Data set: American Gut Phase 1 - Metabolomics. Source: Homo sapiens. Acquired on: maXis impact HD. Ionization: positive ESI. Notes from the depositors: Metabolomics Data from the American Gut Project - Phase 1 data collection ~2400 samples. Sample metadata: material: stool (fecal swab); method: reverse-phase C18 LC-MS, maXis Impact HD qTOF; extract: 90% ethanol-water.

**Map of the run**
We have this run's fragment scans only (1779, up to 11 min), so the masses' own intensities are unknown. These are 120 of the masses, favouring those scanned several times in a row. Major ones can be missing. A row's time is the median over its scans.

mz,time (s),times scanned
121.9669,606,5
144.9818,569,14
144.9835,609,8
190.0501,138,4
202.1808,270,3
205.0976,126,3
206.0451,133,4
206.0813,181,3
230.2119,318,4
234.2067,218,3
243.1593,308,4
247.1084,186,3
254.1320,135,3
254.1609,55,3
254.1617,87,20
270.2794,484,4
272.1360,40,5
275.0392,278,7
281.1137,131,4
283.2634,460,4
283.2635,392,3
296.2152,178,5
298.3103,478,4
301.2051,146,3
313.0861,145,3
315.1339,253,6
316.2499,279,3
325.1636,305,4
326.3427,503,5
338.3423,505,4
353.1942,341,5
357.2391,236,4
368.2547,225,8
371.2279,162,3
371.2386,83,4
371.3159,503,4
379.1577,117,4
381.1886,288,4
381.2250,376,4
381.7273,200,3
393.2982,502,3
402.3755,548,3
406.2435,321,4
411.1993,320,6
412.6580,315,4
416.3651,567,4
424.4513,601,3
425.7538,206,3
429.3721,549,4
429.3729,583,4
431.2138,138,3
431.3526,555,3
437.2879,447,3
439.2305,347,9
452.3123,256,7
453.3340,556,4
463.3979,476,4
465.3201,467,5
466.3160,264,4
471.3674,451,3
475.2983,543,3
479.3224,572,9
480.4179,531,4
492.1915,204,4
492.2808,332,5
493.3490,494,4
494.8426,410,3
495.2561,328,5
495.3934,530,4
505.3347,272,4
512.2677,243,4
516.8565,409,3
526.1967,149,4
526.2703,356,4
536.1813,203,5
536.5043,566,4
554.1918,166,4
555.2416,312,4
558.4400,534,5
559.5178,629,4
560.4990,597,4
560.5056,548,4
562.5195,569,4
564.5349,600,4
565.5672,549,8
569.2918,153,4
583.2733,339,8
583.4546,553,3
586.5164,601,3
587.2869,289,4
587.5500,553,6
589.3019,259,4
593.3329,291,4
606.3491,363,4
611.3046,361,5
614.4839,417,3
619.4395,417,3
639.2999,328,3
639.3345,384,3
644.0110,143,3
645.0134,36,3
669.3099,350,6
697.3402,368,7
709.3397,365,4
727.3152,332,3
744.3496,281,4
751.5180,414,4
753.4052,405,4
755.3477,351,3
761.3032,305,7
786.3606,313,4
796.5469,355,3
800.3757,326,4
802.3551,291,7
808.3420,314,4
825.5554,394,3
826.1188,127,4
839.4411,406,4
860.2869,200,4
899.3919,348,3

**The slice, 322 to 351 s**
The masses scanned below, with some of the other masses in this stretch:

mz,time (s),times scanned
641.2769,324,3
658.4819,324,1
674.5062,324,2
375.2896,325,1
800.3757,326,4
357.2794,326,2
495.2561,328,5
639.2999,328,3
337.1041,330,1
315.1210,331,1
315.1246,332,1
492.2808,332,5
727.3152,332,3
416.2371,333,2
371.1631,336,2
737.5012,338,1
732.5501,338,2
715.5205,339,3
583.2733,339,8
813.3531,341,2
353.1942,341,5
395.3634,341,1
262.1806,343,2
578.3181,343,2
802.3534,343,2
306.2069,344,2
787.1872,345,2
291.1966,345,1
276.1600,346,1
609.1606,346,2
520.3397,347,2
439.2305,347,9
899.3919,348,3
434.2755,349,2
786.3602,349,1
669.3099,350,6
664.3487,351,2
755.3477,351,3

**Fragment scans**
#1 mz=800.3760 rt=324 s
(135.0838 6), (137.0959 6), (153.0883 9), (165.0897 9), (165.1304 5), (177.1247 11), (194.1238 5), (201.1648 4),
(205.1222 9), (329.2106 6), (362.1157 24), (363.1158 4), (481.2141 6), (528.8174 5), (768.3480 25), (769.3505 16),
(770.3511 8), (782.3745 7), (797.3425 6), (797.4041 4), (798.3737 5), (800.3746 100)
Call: Likely formula C44H53N3O11 ([M+H]+, ion C44H54N3O11+). Estimated probability 0.91. Likely class: Macrolactams. A better scan would help confirm this.
Fragment ions: m/z 800.3746 precursor; m/z 768.3480 C43H50N3O10+; m/z 481.2141 C30H29N2O4+; m/z 363.1158 C29H15+; m/z 329.2106 C21H29O3+; m/z 205.1222 C13H17O2+; m/z 201.1648 C15H21+; m/z 165.0897 C8H11N3O+•; m/z 137.0959 C9H13O+

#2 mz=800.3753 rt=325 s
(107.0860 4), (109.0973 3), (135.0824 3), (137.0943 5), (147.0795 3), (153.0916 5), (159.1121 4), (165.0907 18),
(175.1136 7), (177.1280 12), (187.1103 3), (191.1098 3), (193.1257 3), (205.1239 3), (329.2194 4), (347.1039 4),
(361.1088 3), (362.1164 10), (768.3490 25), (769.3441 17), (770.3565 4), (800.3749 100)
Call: Likely formula C44H53N3O11 ([M+H]+, ion C44H54N3O11+). Estimated probability 0.92. Likely class: Macrolactams.
Fragment ions: m/z 800.3749 precursor; m/z 768.3490 C43H50N3O10+; m/z 362.1164 C25H16NO2+; m/z 361.1088 C22H17O5+; m/z 347.1039 C20H15N2O4+; m/z 187.1103 C11H13N3+•; m/z 177.1280 C12H17O+; m/z 165.0907 C10H13O2+; m/z 159.1121 C7H15N2O2+; m/z 153.0916 C9H13O2+; m/z 137.0943 C7H11N3+•; m/z 107.0860 C8H11+

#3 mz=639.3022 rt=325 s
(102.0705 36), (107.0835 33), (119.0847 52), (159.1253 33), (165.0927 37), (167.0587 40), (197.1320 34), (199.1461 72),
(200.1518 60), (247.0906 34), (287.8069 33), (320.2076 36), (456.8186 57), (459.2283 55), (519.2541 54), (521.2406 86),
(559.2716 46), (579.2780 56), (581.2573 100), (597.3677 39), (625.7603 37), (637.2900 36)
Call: Best ion formula, uncertain: C30H48NaO13+. A better scan would help confirm this.

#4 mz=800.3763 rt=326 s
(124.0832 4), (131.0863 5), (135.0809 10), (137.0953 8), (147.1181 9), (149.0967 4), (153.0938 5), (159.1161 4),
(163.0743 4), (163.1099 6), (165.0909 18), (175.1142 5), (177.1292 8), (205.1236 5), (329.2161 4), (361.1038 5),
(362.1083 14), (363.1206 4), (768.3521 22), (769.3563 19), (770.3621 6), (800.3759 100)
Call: Likely formula C44H53N3O11 ([M+H]+, ion C44H54N3O11+). A better scan would help confirm this. Estimated probability 0.91.
Fragment ions: m/z 800.3759 precursor; m/z 769.3563 C43H51N3O10+•; m/z 768.3521 C43H50N3O10+; m/z 362.1083 C14H20NO10+; m/z 329.2161 C24H27N+•; m/z 205.1236 C13H17O2+; m/z 165.0909 C10H13O2+; m/z 163.1099 C9H13N3+•; m/z 163.0743 C8H9N3O+•; m/z 159.1161 C12H15+; m/z 149.0967 C10H13O+; m/z 137.0953 C9H13O+; m/z 135.0809 C9H11O+; m/z 131.0863 C10H11+

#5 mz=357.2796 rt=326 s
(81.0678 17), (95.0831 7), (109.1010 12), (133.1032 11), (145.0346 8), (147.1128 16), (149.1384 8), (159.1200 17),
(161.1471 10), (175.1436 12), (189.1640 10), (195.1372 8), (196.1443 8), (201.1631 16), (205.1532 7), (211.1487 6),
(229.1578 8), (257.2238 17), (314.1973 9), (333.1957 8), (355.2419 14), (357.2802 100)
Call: Best ion formula, uncertain: C24H37O2+.

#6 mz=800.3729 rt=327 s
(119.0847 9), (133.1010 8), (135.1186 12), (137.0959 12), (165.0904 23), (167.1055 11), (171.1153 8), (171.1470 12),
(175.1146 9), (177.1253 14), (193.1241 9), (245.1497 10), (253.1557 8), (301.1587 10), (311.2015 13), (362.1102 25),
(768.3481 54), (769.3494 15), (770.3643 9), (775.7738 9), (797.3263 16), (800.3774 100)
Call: Likely formula C44H53N3O11 ([M+H]+, ion C44H54N3O11+). Estimated probability 0.90. Likely class: Macrolactams. A better scan would help confirm this.
Fragment ions: m/z 800.3774 precursor; m/z 770.3643 C43H52N3O10+; m/z 768.3481 C43H50N3O10+; m/z 362.1102 C14H20NO10+; m/z 311.2015 C21H27O2+; m/z 301.1587 C22H21O+; m/z 253.1557 C13H21N2O3+; m/z 245.1497 C11H21N2O4+; m/z 177.1253 C10H15N3+•; m/z 167.1055 C8H13N3O+•; m/z 165.0904 C10H13O2+; m/z 137.0959 C9H13O+; m/z 119.0847 C9H11+

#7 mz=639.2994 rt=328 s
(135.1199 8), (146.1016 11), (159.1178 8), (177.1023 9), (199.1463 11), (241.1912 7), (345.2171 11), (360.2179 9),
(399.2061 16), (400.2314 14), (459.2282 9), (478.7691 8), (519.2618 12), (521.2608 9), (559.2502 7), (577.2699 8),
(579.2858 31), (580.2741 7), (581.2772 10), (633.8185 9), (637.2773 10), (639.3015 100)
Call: Best ion formula, uncertain: C30H48NaO13+. A better scan would help confirm this.

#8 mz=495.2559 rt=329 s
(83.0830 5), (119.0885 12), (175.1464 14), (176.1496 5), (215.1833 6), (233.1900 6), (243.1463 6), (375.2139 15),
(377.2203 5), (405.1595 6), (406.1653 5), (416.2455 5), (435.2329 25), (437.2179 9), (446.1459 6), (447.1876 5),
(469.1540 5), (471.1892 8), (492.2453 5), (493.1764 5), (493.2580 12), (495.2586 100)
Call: Best ion formula, uncertain: C24H40NaO9+. A better scan would help confirm this.

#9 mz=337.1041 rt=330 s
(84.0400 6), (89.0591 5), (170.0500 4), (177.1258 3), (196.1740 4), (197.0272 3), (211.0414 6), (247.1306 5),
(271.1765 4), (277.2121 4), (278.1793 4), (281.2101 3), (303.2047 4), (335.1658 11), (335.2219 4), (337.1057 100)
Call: Best ion formula, uncertain: C18H18NaO5+. A better scan would help confirm this.

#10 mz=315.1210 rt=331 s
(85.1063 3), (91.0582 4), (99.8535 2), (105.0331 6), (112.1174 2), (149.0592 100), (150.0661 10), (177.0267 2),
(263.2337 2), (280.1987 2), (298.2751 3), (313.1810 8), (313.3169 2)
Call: Best ion formula, uncertain: C18H19O5+. A better scan would help confirm this. Estimated probability 0.73.
Candidates for C18H18O5 [M+H]+, with the chance of each: Diethylene glycol dibenzoate, O=C(OCCOCCOC(=O)c1ccccc1)c1ccccc1, p=0.24; not listed, p=0.76
Fragment ions: m/z 149.0592 C9H9O2+; m/z 105.0331 C7H5O+

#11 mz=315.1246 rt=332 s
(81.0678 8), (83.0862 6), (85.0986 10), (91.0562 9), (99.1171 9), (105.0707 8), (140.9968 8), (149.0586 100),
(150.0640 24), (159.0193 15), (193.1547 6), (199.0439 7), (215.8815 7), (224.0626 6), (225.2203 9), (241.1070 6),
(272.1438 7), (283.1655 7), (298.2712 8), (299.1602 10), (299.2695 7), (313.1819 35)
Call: Best ion formula, uncertain: C18H19O5+. A better scan would help confirm this.

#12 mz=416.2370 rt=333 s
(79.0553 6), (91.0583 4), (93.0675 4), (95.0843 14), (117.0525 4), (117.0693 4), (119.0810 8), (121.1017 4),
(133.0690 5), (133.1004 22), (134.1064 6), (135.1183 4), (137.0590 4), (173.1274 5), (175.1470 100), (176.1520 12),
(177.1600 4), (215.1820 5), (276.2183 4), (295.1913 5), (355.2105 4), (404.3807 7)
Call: Best ion formula, uncertain: C23H34N3O2S+.

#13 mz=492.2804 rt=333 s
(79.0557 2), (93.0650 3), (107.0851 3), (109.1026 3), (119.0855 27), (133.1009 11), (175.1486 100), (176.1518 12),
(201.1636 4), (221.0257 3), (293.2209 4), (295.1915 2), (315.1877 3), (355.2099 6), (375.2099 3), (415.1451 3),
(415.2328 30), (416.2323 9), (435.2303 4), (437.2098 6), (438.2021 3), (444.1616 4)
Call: Likely formula C23H38O10 ([M+NH4]+, ion C23H42NO10+). Estimated probability 0.82. Likely class: Carboxylic acids and derivatives.
Candidates for C23H38O10 [M+NH4]+, with the chance of each: (4,6,7,9-tetraacetyloxy-5-propyldecan-2-yl) acetate, CCCC(C(CC(C)OC(C)=O)OC(C)=O)C(OC(C)=O)C(CC(C)OC(C)=O)OC(C)=O, p=0.09; CCCC(CC(CC(CC(CC(C)OC(C)=O)OC(C)=O)OC(C)=O)OC(C)=O)OC(C)=O (in silico), p=0.05; not listed, p=0.86
Fragment ions: m/z 415.2328 C21H35O8+; m/z 355.2099 C19H31O6+; m/z 201.1636 C15H21+; m/z 175.1486 C13H19+; m/z 119.0855 C9H11+

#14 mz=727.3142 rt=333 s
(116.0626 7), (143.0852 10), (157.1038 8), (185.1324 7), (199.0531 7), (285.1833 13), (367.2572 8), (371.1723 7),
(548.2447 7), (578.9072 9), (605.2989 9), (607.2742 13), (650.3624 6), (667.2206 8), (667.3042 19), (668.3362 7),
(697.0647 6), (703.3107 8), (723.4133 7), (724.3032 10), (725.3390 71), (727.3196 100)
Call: Best ion formula, uncertain: C33H52NaO16+. A better scan would help confirm this.

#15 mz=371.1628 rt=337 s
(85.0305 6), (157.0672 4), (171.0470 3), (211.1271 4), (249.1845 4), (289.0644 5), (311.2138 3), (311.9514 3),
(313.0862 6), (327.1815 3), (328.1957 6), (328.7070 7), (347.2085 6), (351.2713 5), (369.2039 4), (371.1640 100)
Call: Best ion formula, uncertain: C25H23O3+. Possibly formed in the source.

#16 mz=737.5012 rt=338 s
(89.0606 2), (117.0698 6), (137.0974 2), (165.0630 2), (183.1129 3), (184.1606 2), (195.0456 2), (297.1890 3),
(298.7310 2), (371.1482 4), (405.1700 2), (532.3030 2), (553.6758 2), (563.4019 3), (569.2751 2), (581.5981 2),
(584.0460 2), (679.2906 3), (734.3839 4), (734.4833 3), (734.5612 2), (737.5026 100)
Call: Composition C36H74NaO13+; not identified further. Another ion of the same compound would help confirm this.

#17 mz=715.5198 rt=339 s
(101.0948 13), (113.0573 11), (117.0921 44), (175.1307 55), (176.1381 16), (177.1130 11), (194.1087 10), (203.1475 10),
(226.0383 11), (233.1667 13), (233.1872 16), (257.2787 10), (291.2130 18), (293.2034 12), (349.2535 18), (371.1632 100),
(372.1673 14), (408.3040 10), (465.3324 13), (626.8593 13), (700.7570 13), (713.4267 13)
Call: Composition C36H75O13+; not identified further. A better scan would help confirm this.

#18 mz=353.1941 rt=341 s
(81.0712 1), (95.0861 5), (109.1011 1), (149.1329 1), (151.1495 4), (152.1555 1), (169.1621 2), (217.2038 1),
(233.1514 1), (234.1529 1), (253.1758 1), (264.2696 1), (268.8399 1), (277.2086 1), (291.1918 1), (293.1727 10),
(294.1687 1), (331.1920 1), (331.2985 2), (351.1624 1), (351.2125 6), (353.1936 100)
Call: Composition C17H30NaO6+; not identified further. A better scan would help confirm this. Estimated probability 0.92.
Fragment ions: m/z 353.1936 precursor; m/z 293.1727 C15H26NaO4+; m/z 291.1918 C16H28NaO3+; m/z 233.1514 C13H22NaO2+; m/z 149.1329 C11H17+; m/z 109.1011 C8H13+; m/z 95.0861 C7H11+

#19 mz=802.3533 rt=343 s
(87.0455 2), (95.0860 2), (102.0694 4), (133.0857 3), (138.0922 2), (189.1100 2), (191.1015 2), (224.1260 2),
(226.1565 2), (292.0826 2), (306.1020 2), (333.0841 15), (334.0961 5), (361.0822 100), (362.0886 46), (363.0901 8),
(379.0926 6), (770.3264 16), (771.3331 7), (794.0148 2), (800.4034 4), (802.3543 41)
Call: Best ion formula, uncertain: C43H52N3O12+. Estimated probability 0.58.
Fragment ions: m/z 802.3543 precursor; m/z 770.3264 C42H48N3O11+; m/z 379.0926 C20H15N2O6+; m/z 362.0886 C17H16NO8+; m/z 361.0822 C20H13N2O5+

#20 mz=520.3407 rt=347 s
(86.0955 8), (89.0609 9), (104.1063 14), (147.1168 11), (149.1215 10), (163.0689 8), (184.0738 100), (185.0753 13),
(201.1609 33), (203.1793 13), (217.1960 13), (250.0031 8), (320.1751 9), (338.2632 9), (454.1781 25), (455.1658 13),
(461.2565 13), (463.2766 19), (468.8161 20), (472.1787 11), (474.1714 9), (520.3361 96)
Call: [M+H]+ of LPC 18:2, C26H50NO7P (rule-based lipid annotation).
Fragment ions: m/z 520.3361 precursor; m/z 217.1960 C16H25+; m/z 203.1793 C15H23+; m/z 184.0738 C5H15NO4P+; m/z 147.1168 C11H15+; m/z 104.1063 C5H14NO+; m/z 86.0955 C5H12N+

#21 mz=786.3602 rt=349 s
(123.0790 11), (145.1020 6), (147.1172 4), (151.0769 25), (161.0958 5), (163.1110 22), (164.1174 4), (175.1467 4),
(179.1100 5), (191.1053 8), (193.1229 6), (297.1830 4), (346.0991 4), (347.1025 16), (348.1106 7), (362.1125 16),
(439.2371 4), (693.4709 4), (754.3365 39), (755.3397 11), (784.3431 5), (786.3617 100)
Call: [M+H]+ of C43H51N3O11: Rifaximin, COC1C=COC2(C)Oc3c(C)c(O)c4c(O)c(c5c(nc6cc(C)ccn65)c4c3C2=O)NC(=O)C(C)=CC=CC(C)C(O)C(C)C(O)C(C)C(OC(C)=O)C1C, or an isomer much like it. Estimated probability 0.95.
Candidates for C43H51N3O11 [M+H]+, with the chance of each: Rifaximin, COC1C=COC2(C)Oc3c(C)c(O)c4c(O)c(c5c(nc6cc(C)ccn65)c4c3C2=O)NC(=O)C(C)=CC=CC(C)C(O)C(C)C(O)C(C)C(OC(C)=O)C1C, p=0.46; COC1C=COC2(C)Oc3c(C)c(O)c4c(c3C2=O)C(=N)C(Nc2ccccc2)=C(NC(=O)C(C)=CC=CC(C)C(O)C(C)C(O)C(C)C(OC(C)=O)C1C)C4=O, p=0.18; CCc1ccn2c(c1)nc1c3c4c5cc(O)c3c(O)c(c12)NC(=O)C(C)=CC=CC(C)C(O)C(C)C(O)C(C)C(OC(C)=O)C(C)C(OC)C=COC(C)(O5)C4=O, p=0.04; not listed, p=0.32
Fragment ions: m/z 786.3617 precursor; m/z 754.3365 C42H48N3O10+; m/z 439.2371 C29H31N2O2+; m/z 362.1125 C20H16N3O4+; m/z 348.1106 C20H16N2O4+•; m/z 347.1025 C20H15N2O4+; m/z 193.1229 C12H17O2+; m/z 191.1053 C10H13N3O+•; m/z 164.1174 C9H14N3+; m/z 163.1110 C11H15O+; m/z 161.0958 C11H13O+; m/z 147.1172 C11H15+; m/z 145.1020 C11H13+; m/z 123.0790 C6H9N3+•

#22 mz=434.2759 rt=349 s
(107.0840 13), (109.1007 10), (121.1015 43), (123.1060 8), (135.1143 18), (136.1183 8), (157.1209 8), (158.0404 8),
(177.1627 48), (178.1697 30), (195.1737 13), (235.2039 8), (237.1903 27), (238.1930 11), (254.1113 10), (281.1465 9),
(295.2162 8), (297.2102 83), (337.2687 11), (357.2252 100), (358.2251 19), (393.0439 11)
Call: Composition C21H40NO8+; not identified further. Estimated probability 1.00. Likely class: Carboxylic acids and derivatives.
Fragment ions: m/z 357.2252 C19H33O6+; m/z 297.2102 C20H27NO+•; m/z 195.1737 C13H23O+; m/z 177.1627 C13H21+; m/z 121.1015 C9H13+; m/z 109.1007 C8H13+

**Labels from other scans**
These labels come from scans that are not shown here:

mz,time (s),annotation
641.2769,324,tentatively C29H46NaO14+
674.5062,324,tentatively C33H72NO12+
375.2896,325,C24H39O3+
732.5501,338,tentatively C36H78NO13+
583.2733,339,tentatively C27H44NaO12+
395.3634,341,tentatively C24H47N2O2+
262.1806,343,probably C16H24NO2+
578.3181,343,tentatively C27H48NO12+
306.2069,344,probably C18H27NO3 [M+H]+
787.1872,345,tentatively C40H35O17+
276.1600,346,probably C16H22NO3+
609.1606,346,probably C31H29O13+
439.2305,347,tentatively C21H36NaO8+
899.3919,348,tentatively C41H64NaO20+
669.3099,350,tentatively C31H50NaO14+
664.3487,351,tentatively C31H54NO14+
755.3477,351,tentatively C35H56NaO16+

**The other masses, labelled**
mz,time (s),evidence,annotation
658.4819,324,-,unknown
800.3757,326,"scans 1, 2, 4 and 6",probably C44H53N3O11 [M+H]+
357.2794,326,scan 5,tentatively C24H37O2+
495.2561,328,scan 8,tentatively C24H40NaO9+
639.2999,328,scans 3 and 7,tentatively C30H48NaO13+
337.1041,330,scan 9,tentatively C18H18NaO5+
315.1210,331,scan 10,tentatively C18H19O5+
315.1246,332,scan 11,tentatively C18H19O5+
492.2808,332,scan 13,probably C23H38O10 [M+NH4]+
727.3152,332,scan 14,tentatively C33H52NaO16+
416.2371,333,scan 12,tentatively C23H34N3O2S+
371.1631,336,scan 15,tentatively C25H23O3+
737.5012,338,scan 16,probably C36H74NaO13+
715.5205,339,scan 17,probably C36H75O13+
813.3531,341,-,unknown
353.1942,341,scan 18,probably C17H30NaO6+
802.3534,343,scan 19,tentatively C43H52N3O12+
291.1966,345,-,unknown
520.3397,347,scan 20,"LPC 18:2, C26H50NO7P [M+H]+"
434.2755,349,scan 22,C21H40NO8+
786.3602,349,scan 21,"Rifaximin or an isomer, C43H51N3O11 [M+H]+"